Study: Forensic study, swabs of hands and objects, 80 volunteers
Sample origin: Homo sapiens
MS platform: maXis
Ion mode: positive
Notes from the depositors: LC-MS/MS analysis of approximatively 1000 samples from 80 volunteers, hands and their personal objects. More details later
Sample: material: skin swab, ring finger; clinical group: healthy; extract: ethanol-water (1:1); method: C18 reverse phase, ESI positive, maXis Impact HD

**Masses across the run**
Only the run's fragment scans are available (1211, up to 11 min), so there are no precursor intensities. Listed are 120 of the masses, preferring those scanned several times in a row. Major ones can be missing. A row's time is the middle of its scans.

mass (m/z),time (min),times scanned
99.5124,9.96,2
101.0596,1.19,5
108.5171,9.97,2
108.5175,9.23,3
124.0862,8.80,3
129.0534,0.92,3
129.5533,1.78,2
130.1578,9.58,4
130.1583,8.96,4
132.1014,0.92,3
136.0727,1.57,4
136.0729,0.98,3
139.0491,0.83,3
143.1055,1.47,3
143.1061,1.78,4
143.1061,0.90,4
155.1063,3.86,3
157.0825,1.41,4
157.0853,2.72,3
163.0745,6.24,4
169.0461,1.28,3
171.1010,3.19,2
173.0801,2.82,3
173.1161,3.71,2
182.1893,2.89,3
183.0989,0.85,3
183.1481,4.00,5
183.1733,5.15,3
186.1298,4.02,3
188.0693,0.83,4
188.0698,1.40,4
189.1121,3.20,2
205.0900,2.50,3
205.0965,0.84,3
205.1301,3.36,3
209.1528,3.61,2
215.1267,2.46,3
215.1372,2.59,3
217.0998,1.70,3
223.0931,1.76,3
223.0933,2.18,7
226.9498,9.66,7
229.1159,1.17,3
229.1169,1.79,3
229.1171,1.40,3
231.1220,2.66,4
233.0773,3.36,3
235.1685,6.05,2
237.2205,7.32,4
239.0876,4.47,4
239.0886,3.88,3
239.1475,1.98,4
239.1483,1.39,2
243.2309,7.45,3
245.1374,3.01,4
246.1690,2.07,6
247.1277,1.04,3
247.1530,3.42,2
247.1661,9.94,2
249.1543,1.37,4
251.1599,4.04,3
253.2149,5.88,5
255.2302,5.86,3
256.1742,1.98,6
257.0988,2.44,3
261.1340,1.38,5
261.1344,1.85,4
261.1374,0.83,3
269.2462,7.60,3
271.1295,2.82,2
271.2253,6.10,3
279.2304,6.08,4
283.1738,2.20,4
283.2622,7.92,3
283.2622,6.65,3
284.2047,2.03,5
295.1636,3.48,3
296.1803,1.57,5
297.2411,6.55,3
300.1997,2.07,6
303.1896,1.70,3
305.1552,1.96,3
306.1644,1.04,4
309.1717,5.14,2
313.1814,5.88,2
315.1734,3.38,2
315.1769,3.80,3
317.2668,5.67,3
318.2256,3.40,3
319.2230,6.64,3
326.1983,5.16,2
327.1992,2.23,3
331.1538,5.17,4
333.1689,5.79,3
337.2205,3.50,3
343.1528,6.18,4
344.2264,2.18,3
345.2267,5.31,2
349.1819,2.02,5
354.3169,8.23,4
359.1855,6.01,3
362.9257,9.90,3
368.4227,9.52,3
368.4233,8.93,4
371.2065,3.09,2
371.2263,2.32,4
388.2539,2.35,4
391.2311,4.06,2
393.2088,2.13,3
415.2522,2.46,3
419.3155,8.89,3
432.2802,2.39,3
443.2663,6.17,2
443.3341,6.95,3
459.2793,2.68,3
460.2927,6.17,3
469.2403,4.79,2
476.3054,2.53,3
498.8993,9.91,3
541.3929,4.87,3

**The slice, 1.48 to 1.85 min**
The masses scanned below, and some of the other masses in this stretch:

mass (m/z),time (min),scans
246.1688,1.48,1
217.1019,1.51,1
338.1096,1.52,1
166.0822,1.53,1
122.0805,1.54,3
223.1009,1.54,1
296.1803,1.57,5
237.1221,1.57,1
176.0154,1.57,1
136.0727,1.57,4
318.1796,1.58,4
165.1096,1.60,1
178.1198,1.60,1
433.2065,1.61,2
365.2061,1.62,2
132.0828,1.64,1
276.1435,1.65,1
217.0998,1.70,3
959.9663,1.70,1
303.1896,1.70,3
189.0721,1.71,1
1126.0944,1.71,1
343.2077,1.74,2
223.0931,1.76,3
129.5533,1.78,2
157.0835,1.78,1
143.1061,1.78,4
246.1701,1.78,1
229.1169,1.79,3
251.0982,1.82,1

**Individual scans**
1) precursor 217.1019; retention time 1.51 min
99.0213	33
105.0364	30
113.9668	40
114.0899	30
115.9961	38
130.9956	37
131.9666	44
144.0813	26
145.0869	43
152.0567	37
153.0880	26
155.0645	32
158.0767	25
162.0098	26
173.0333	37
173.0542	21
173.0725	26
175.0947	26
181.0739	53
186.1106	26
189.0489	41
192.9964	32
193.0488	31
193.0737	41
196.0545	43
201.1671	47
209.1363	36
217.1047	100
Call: Formula: undetermined. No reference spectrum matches.

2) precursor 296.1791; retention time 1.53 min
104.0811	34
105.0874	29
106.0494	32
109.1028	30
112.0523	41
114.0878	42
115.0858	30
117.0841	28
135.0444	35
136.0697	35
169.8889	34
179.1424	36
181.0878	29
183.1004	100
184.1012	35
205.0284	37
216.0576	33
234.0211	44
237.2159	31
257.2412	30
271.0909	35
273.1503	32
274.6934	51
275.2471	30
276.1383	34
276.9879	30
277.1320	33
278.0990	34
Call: By mass alone: 115.0858 C5H11N2O+, 106.0494 C3H8NO3+, 104.0811 C3H10N3O+. Formula: undetermined. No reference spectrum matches.

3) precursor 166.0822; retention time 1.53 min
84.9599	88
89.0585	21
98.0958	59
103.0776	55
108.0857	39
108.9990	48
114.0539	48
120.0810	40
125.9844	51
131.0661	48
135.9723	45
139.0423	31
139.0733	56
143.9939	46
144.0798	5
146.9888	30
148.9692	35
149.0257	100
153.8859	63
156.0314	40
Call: By mass alone: 98.0958 C6H12N+, 89.0585 C4H9O2+. Formula: undetermined. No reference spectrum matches.

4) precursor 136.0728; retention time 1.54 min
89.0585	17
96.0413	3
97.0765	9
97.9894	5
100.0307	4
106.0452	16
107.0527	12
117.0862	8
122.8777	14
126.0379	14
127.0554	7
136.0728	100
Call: Best ion formula, uncertain: C6H11NNaO+. A better scan would help confirm this.

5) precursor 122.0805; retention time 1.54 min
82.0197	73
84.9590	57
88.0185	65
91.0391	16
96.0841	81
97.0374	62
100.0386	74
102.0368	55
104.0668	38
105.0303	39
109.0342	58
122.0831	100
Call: Losses from the precursor: CH5N to 91.0391. By mass alone: 91.0391 C3H7O3+. Formula: undetermined. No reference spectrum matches.

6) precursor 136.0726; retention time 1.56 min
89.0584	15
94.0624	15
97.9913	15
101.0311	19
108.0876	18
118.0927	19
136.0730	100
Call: Losses from the precursor: C2H2O to 94.0624. Best ion formula, uncertain: C6H11NNaO+. A better scan would help confirm this.

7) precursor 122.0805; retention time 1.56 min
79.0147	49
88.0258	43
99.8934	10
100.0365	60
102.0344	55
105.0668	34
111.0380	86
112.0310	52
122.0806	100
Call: Best ion formula, uncertain: C4H12NO3+. Some main peaks are unassigned, so the spectrum may be mixed.

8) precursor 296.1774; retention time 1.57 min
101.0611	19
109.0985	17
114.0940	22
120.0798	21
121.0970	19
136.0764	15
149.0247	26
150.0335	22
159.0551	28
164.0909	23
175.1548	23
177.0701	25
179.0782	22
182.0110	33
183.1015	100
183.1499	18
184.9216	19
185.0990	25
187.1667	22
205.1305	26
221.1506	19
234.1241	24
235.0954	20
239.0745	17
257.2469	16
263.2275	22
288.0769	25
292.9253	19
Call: By mass alone: 136.0764 C8H10NO+, 120.0798 C8H10N+. Formula: undetermined. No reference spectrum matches.

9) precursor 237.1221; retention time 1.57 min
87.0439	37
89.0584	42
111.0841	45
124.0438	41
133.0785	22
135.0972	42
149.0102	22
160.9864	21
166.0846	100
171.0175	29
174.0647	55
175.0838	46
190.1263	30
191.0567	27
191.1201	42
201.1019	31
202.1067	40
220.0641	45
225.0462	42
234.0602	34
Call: Losses from the precursor: 2 H2O to 201.1019. By mass alone: 89.0584 C4H9O2+, 87.0439 C4H7O2+. Formula: undetermined. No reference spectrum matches.

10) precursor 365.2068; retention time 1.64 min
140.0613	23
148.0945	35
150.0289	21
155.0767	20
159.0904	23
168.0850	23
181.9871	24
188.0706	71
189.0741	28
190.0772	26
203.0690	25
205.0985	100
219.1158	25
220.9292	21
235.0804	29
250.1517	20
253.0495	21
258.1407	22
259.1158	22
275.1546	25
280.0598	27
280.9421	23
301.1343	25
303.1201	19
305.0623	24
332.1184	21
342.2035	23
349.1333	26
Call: By mass alone: 150.0289 C6H4N3O2+. Formula: undetermined. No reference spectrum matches.

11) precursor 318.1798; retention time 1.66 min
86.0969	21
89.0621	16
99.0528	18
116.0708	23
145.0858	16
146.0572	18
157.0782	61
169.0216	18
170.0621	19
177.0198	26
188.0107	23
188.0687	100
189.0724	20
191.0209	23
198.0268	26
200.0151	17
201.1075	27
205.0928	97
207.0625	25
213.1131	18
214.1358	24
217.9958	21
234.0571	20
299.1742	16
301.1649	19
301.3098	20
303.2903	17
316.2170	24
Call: Tentatively H-ile-trp-oh, CCC(C)C(N)C(=O)NC(Cc1c[nH]c2ccccc12)C(=O)O or a related isomer (C17H23N3O3, [M+H]+). Some main peaks are unassigned, so the spectrum may be mixed.

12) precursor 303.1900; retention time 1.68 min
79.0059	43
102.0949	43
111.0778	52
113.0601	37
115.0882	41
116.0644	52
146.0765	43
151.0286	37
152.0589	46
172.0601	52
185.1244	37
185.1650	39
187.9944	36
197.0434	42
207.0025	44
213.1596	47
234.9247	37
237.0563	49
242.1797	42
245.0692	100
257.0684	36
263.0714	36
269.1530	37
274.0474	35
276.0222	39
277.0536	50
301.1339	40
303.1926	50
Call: By mass alone: 113.0601 C6H9O2+. Formula: undetermined. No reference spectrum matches.

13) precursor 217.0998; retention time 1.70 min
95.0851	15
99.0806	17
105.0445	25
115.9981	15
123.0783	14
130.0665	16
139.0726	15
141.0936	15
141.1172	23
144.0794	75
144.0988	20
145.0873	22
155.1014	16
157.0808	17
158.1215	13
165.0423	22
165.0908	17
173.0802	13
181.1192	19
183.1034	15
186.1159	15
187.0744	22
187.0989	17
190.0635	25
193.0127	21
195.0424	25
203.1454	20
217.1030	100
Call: By mass alone: 99.0806 C6H11O+, 95.0851 C7H11+. Formula: undetermined. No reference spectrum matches.

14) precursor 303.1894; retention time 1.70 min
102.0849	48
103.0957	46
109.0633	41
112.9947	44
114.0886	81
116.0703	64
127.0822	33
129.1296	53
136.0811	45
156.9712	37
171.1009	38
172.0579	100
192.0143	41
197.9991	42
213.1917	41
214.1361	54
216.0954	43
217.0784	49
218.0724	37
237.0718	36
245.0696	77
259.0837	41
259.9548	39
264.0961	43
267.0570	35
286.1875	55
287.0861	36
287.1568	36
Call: By mass alone: 116.0703 C5H10NO2+. Formula: undetermined. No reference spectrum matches.

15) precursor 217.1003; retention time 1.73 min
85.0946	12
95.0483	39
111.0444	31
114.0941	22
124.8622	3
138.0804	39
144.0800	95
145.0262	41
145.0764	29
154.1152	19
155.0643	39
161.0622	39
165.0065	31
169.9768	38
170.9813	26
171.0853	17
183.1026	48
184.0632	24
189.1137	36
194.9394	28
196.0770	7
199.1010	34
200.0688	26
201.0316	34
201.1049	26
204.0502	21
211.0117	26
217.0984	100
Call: By mass alone: 111.0444 C6H7O2+. Formula: undetermined. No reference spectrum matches.

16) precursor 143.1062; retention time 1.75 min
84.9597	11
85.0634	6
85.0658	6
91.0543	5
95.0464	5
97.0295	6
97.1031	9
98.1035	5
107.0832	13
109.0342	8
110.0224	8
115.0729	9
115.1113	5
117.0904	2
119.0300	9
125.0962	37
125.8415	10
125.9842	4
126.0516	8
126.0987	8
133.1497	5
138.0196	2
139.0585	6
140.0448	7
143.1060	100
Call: Losses from the precursor: H2O to 125.0962, CO to 115.1113. The ion is C8H15O2+.

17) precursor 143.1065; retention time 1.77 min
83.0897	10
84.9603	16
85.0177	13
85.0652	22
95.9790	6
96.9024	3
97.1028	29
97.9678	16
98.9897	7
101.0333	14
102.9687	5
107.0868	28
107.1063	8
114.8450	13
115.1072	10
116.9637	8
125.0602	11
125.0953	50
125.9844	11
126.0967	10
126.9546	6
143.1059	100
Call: Losses from the precursor: H2O to 125.0953. The ion is C8H15O2+.

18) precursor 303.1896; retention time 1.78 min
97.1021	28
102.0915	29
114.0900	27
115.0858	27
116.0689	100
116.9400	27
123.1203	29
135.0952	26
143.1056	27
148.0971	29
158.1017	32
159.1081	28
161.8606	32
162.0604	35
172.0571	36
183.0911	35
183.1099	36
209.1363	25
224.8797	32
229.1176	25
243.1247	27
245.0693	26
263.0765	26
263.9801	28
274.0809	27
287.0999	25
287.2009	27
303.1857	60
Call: By mass alone: 148.0971 C6H14NO3+, 115.0858 C5H11N2O+, 102.0915 C5H12NO+. Formula: undetermined. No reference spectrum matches.

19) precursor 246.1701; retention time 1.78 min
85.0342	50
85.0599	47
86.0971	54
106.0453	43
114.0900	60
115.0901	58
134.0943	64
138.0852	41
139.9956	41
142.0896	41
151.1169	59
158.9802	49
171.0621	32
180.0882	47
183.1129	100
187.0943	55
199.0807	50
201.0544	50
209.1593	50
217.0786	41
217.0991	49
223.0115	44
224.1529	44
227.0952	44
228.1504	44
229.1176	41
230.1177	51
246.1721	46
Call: Best ion formula, uncertain: C12H24NO4+. A better scan would help confirm this. Some main peaks are unassigned, so the spectrum may be mixed.

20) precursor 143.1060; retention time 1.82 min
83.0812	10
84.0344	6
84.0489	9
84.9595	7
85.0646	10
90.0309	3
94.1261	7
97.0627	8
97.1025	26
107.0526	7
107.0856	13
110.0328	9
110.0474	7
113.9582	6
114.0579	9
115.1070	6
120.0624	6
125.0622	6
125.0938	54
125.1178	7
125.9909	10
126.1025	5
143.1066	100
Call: Losses from the precursor: 2 H2O to 107.0856. The ion is C8H15O2+.

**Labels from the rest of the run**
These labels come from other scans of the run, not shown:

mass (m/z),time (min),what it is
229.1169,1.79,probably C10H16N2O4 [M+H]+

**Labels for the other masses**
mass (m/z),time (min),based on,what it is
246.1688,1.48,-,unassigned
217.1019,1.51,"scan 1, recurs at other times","unassigned (perhaps background, or a peak's tail)"
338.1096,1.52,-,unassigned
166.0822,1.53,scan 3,unassigned
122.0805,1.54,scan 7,tentatively C4H12NO3+ (the spectrum may be mixed)
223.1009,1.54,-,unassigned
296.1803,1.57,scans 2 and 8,unassigned
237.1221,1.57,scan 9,unassigned
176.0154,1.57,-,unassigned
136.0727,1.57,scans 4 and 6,tentatively C6H11NNaO+
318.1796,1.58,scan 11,"tentatively H-ile-trp-oh or an isomer, C17H23N3O3 [M+H]+ (the spectrum may be mixed)"
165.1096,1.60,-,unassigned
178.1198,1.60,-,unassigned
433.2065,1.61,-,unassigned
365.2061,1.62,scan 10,unassigned
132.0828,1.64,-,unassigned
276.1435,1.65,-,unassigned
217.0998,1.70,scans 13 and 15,unassigned
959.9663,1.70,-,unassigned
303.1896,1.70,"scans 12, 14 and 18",unassigned
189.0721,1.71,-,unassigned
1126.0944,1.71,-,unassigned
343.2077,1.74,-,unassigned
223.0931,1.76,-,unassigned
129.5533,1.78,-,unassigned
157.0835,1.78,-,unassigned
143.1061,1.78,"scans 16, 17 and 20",probably C8H15O2+
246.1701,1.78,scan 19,tentatively C12H24NO4+ (the spectrum may be mixed)
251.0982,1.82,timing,probably [M+Na]+ of the molecule that gives 229.1169 (C10H16N2O4)

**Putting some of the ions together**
- At 1.79 min, 2 masses probably come from one molecule, C10H16N2O4: 229.1169 [M+H]+ and 251.0982 [M+Na]+.